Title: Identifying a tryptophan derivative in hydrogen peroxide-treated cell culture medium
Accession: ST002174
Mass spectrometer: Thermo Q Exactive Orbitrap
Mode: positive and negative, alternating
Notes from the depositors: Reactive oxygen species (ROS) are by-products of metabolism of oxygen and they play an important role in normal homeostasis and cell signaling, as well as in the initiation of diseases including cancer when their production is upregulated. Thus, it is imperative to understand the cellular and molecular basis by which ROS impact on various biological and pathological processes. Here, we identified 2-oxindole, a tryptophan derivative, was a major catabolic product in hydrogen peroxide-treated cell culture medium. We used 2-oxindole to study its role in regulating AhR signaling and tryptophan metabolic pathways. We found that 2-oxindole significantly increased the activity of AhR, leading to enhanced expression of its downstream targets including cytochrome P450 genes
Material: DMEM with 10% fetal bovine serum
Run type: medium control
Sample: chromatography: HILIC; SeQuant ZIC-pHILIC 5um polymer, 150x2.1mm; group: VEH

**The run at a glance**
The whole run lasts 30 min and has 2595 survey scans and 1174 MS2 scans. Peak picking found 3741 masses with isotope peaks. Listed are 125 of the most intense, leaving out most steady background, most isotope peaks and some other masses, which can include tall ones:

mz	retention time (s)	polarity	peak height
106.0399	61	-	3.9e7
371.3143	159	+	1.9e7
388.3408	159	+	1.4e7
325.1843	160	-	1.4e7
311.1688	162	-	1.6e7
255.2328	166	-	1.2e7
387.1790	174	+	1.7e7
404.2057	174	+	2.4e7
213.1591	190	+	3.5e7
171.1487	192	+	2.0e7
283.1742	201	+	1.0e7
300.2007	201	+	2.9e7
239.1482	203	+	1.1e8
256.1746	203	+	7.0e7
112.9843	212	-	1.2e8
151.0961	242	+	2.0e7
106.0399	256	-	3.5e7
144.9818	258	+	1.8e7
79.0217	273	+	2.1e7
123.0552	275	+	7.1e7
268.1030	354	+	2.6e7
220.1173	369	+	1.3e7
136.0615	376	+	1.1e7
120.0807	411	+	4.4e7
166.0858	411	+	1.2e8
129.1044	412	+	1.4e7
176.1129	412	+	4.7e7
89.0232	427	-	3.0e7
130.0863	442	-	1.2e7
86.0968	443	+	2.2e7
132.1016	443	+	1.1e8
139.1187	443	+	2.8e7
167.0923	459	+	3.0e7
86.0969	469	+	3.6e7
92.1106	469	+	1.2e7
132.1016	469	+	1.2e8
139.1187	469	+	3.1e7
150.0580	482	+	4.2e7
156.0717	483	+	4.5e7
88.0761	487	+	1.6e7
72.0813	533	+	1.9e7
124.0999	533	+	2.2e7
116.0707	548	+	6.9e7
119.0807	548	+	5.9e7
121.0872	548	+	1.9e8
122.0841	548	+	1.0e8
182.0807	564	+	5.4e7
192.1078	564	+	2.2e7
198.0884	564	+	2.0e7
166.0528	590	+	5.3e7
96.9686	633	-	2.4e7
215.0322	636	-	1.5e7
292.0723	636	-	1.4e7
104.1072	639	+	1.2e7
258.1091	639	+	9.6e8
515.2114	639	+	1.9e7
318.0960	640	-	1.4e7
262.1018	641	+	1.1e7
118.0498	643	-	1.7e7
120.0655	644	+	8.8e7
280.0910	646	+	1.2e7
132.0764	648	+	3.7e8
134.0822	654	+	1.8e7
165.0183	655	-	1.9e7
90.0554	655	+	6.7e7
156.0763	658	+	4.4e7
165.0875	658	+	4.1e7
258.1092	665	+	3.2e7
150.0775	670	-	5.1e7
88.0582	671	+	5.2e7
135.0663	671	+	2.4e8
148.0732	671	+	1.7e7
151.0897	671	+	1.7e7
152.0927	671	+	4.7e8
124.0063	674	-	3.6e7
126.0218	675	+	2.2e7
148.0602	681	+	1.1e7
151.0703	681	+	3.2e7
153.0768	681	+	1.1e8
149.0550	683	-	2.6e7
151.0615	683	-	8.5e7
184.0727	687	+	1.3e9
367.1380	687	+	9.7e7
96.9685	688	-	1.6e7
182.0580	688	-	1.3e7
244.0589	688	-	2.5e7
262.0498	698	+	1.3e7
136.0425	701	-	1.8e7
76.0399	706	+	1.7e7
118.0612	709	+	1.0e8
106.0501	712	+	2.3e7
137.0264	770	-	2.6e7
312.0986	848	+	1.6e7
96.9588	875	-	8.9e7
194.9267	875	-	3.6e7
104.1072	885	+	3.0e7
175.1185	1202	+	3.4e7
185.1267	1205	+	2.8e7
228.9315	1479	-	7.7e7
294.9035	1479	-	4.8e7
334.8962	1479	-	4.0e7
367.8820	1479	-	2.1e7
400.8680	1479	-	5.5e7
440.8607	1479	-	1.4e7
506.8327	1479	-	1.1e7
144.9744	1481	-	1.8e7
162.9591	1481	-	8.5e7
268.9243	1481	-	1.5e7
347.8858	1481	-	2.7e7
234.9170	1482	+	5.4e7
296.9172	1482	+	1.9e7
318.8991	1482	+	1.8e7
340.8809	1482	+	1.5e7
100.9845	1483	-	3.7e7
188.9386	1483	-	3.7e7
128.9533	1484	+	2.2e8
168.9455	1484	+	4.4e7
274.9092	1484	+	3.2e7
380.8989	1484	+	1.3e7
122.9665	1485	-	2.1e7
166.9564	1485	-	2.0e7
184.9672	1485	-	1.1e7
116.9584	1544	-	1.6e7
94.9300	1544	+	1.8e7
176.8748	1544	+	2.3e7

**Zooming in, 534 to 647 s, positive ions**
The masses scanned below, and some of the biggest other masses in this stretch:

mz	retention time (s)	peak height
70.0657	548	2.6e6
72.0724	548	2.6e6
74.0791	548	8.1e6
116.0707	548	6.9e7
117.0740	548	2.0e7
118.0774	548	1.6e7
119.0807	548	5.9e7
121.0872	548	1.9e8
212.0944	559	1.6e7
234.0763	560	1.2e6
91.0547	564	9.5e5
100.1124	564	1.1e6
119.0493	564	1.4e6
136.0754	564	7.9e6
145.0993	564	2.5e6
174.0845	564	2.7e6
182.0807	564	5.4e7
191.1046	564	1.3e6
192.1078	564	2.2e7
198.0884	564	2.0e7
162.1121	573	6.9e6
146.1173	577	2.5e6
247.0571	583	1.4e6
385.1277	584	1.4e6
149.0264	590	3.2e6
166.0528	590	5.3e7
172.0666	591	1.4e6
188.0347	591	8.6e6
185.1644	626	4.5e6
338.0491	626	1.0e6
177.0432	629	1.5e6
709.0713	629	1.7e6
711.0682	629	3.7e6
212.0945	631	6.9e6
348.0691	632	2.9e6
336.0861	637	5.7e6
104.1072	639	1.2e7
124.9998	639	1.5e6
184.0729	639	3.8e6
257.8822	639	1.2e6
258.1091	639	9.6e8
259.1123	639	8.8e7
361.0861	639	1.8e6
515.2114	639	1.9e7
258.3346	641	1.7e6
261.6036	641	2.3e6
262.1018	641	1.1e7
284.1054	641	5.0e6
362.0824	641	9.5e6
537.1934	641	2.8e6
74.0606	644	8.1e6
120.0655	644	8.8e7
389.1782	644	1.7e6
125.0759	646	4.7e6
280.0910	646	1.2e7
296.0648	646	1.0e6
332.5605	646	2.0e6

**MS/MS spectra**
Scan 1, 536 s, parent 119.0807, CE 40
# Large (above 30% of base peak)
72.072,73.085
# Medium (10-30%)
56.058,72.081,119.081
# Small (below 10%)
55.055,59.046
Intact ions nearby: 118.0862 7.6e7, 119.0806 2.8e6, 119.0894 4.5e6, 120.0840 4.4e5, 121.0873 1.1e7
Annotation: Not annotated. The spectrum may be mixed.

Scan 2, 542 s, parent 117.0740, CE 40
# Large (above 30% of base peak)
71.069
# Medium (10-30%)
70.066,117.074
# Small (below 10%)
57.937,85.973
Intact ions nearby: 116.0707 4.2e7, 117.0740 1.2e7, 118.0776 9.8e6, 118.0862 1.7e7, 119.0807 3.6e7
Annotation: Best ion formula, uncertain: C5H10NO2+. The selected precursor is its M+1 isotope peak.

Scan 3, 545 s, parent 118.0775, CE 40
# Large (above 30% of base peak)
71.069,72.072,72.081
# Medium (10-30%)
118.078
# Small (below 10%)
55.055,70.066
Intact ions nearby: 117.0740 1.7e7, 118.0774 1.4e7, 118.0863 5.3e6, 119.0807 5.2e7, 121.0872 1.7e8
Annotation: Neutral losses: CH2O2 to 72.072.

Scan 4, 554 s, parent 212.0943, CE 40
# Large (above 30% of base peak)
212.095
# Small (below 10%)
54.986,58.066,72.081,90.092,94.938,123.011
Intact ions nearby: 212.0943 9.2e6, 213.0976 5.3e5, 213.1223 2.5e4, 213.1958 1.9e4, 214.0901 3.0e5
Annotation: The ion is C7H18NO4S+.
Peaks:
m/z 58.066 C3H8N+
m/z 72.081 C4H10N+
m/z 90.092 C4H12NO+
m/z 123.011 C3H7O3S+
m/z 212.095 C7H18NO4S+ precursor

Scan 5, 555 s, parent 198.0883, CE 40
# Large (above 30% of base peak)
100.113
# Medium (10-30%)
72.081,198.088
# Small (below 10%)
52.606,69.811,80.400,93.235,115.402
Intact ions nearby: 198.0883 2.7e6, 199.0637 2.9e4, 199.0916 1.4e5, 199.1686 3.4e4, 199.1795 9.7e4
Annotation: Likely formula C6H16NO4P ([M+H]+, ion C6H17NO4P+).
Peaks:
m/z 72.081 C4H10N+
m/z 100.113 C6H14N+
m/z 198.088 C6H17NO4P+ precursor

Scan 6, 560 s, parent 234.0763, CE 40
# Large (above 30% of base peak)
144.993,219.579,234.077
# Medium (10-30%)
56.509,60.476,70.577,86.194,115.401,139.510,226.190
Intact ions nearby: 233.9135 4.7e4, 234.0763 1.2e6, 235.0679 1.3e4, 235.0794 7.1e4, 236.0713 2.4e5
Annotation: Best ion formula, uncertain: C7H17NNaO4S+. A better scan would help confirm this. Some main peaks are unassigned, so the spectrum may be mixed.

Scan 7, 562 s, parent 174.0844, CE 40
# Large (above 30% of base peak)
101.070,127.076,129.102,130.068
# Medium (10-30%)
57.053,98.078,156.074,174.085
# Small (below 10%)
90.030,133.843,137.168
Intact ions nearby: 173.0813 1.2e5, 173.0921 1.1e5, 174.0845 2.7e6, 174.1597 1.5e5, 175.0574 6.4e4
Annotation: Neutral losses: H2O to 156.074.

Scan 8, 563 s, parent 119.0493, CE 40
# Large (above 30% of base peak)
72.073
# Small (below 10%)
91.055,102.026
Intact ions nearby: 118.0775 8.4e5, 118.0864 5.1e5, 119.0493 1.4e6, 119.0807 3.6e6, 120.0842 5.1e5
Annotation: Best ion formula, uncertain: C8H7O+. This ion alone may not settle the call. Some main peaks are unassigned, so the spectrum may be mixed. The spectrum may be mixed.

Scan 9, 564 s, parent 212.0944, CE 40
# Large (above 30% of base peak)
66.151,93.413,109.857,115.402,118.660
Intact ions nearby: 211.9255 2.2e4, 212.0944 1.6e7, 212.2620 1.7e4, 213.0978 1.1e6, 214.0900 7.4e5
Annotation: The ion is C7H18NO4S+. A better scan would help confirm this. Some main peaks are unassigned, so the spectrum may be mixed.

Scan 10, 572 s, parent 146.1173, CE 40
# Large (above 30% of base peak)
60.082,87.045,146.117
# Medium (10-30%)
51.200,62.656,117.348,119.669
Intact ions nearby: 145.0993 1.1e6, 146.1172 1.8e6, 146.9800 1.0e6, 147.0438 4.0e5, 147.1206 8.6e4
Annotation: The ion is C7H16NO2+.
Peaks:
m/z 60.082 C3H10N+
m/z 87.045 C4H7O2+
m/z 146.117 C7H16NO2+ precursor
Candidates for C7H16NO2 [M]+, with the chance of each:
Deoxycarnitine, C[N+](C)(C)CCCC(=O)O: 41%
Acetylcholine, CC(=O)OCC[N+](C)(C)C: 32%
something else: 27%

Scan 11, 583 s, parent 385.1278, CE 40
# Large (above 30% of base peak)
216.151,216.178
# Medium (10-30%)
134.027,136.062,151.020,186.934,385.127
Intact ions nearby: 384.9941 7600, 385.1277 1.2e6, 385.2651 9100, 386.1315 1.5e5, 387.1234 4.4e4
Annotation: [M+H]+ of C14H20N6O5S; best candidate, uncertain: S-adenosylhomocysteine, Nc1ncnc2c1ncn2C1OC(CSCCC(N)C(=O)O)C(O)C1O.
Peaks:
m/z 134.027 C4H8NO2S+
m/z 136.062 C5H6N5+
m/z 151.020 C6H5N3S+•
m/z 216.151 C13H18N3+
m/z 385.127 C14H21N6O5S+ precursor
Candidates for C14H20N6O5S [M+H]+, with the chance of each:
S-adenosylhomocysteine, Nc1ncnc2c1ncn2C1OC(CSCCC(N)C(=O)O)C(O)C1O: 62%
something else: 38%

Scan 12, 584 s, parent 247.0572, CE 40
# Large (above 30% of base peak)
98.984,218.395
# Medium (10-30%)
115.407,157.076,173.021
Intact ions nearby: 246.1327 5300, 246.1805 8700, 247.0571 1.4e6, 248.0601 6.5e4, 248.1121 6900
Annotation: Likely formula C6H15O8P ([M+H]+, ion C6H16O8P+). Some main peaks are unassigned, so the spectrum may be mixed.

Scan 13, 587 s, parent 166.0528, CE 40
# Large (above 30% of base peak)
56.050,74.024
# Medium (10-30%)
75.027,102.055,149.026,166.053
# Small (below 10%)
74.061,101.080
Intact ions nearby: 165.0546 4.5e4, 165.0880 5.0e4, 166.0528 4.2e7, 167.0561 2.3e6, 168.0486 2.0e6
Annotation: Methionine sulfoxide, C5H11NO3S, [M+H]+, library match (level 2). SMILES C(N)(CCS(C)=O)C(=O)O.
Peaks:
m/z 56.050 C3H6N+
m/z 74.024 C2H4NO2+
m/z 74.061 C3H8NO+
m/z 102.055 C4H8NO2+ from *CCC(N)C(=O)O
m/z 166.053 C5H12NO3S+ precursor

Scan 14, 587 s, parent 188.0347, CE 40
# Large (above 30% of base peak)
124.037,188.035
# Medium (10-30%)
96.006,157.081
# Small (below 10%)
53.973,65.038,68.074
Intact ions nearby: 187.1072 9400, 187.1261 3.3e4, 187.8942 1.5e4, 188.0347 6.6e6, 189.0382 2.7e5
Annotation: Elutes with scan 13, and together they fit one molecule, C5H11NO3S, as [M+H]+ there and [M+Na]+ here. Likely Methionine sulfoxide, C[S+]([O-])CCC(N)C(=O)O (C5H11NO3S, [M+Na]+).
Peaks:
m/z 65.038 C5H5+
m/z 96.006 C2H3NNaO2+
m/z 124.037 C4H7NNaO2+
m/z 188.035 C5H11NNaO3S+ precursor
Candidates for C5H11NO3S [M+Na]+, with the chance of each:
Methionine sulfoxide, C[S+]([O-])CCC(N)C(=O)O: 88%
something else: 12%

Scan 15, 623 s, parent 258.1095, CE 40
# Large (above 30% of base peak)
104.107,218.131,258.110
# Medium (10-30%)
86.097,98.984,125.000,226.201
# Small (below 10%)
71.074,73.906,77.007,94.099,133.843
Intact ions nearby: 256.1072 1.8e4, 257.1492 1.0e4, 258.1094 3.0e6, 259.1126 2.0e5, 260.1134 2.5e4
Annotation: The ion is C8H21NO6P+.
Peaks:
m/z 86.097 C5H12N+
m/z 98.984 H4O4P+
m/z 104.107 C5H14NO+
m/z 125.000 C2H6O4P+
m/z 258.110 C8H21NO6P+ precursor

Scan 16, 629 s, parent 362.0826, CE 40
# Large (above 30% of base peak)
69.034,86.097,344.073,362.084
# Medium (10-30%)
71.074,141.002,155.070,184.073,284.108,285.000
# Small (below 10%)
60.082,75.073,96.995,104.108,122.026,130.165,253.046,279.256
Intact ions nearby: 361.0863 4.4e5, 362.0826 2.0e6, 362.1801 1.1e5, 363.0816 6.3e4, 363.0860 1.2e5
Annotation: Neutral losses: H2O to 344.073.

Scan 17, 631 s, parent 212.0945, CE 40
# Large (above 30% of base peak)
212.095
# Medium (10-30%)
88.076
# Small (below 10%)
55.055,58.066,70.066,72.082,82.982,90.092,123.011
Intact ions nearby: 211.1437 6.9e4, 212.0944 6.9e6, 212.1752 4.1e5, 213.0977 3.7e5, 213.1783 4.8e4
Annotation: Best ion formula, uncertain: C7H18NO4S+. This spectrum alone may not be enough to confirm it.
Peaks:
m/z 55.055 C4H7+
m/z 58.066 C3H8N+
m/z 70.066 C4H8N+
m/z 72.082 C4H10N+
m/z 82.982 C3HNS+•
m/z 88.076 C4H10NO+
m/z 90.092 C4H12NO+
m/z 123.011 C3H7O3S+
m/z 212.095 C7H18NO4S+ precursor

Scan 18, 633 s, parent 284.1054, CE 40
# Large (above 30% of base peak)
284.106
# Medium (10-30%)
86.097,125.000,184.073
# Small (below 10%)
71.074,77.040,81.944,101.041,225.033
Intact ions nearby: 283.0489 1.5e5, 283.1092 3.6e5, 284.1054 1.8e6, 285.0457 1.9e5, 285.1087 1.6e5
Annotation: Neutral losses: C3H9N to 225.033.

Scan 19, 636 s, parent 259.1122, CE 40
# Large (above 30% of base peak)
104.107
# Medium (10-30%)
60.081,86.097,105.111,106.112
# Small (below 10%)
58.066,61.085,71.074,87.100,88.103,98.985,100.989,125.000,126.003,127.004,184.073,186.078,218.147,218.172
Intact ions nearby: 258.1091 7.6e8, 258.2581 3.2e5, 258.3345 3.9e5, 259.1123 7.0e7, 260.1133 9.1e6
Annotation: The ion is C8H21NO6P+. The selected precursor is its M+1 isotope peak.

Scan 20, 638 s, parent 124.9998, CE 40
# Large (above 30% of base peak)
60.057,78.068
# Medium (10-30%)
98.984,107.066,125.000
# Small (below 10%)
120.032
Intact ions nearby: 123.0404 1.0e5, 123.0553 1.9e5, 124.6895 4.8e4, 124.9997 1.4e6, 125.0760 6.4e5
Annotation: This mass peaks at the same time as that of scan 15, which has this ion among its fragments, so it may be a piece formed before the scan. From this scan alone: The ion is C2H6O4P+. Possibly formed in the source. Some main peaks are unassigned, so the spectrum may be mixed.

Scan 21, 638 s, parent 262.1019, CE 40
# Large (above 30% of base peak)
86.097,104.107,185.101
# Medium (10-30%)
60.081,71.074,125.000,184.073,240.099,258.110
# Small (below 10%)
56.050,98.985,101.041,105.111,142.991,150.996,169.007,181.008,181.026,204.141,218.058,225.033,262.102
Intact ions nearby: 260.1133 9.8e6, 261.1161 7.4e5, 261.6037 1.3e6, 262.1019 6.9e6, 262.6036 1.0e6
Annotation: Unassigned.

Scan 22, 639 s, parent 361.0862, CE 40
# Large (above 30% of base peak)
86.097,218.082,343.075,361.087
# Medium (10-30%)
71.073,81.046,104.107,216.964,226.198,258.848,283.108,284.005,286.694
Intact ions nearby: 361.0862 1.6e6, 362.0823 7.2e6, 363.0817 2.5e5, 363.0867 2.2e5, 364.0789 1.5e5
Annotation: Unassigned.

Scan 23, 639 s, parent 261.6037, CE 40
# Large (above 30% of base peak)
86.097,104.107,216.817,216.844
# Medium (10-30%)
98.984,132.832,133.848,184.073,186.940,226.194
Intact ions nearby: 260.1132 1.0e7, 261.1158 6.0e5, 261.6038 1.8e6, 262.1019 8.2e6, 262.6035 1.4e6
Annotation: Unknown. The spectrum may be mixed.

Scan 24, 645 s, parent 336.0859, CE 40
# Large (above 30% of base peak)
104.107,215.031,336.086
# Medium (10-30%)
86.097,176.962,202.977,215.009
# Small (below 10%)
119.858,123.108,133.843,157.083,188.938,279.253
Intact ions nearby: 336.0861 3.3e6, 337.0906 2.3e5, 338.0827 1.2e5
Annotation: No confident match or formula.

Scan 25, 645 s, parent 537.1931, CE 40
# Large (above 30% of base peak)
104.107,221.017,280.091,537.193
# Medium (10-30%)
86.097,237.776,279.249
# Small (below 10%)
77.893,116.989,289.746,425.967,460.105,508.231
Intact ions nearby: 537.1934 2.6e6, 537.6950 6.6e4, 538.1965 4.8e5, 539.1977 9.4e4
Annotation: This mass peaks at the same time as that of scan 15, and the two masses fit one molecule, C8H20NO6P, as [M+H]+ there and [2M+Na]+ here. Going by this scan only: No annotation.

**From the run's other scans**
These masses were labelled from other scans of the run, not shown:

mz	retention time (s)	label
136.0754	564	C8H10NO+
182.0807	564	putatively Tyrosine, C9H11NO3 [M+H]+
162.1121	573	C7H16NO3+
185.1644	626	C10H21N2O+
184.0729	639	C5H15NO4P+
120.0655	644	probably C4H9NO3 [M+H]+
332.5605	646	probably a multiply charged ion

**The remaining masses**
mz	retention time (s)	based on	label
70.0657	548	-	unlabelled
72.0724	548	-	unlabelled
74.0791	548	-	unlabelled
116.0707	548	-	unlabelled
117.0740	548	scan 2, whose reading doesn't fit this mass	unlabelled
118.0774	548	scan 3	unlabelled
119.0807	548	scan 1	unlabelled
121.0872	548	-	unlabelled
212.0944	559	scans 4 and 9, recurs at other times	C7H18NO4S+ (perhaps background, or a peak's tail)
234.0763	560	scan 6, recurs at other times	tentatively C7H17NNaO4S+ (the spectrum may be mixed) (perhaps background, or a peak's tail)
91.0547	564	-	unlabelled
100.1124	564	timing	probably an in-source fragment of the molecule that gives 198.0884 (C6H16NO4P)
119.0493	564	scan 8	tentatively C8H7O+ (the spectrum may be mixed)
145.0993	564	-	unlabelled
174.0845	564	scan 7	unlabelled
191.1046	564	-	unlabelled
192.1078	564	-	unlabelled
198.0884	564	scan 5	probably C6H16NO4P [M+H]+
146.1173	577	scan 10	C7H16NO2+
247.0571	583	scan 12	probably C6H15O8P [M+H]+ (the spectrum may be mixed)
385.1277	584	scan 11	tentatively S-adenosylhomocysteine, C14H20N6O5S [M+H]+
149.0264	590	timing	probably [M+H-NH3]+ of the molecule that gives 166.0528 (putatively Methionine sulfoxide)
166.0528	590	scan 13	putatively Methionine sulfoxide, C5H11NO3S [M+H]+
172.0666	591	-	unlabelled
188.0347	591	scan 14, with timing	probably [M+Na]+ of the molecule that gives 166.0528 (putatively Methionine sulfoxide)
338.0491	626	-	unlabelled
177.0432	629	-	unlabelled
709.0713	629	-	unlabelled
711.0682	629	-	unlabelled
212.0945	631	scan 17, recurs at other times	tentatively C7H18NO4S+ (perhaps background, or a peak's tail)
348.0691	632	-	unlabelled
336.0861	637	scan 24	unlabelled
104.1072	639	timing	probably an in-source fragment of the molecule that gives 258.1091 (C8H20NO6P)
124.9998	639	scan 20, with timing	C2H6O4P+, probably an in-source fragment of the molecule that gives 258.1091 (C8H20NO6P)
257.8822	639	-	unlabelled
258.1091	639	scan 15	C8H21NO6P+, which with 515.2114, 537.1934, 104.1072 and 124.9998 fits [M+H]+ of C8H20NO6P
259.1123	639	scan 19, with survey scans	probably an isotope peak of 258.1091
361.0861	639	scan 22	unlabelled
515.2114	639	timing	probably [2M+H]+ of the molecule that gives 258.1091 (C8H20NO6P)
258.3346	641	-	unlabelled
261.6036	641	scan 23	unlabelled
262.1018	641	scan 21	unlabelled
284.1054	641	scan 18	unlabelled
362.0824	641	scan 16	unlabelled
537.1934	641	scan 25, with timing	probably [2M+Na]+ of the molecule that gives 258.1091 (C8H20NO6P)
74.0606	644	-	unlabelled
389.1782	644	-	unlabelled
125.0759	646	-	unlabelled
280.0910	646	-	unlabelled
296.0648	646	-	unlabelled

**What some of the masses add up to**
- At 564 s, 2 masses probably come from one molecule, C6H16NO4P: 198.0884 [M+H]+ and 100.1124 fragment.
- At 590 s, 3 masses probably come from one molecule, putatively Methionine sulfoxide (C5H11NO3S): 166.0528 [M+H]+, 188.0347 [M+Na]+ and 149.0264 [M+H-NH3]+.
- At 639 s, 5 masses probably come from one molecule, C8H20NO6P: 258.1091 [M+H]+, 515.2114 [2M+H]+, 537.1934 [2M+Na]+, 104.1072 fragment and 124.9998 fragment.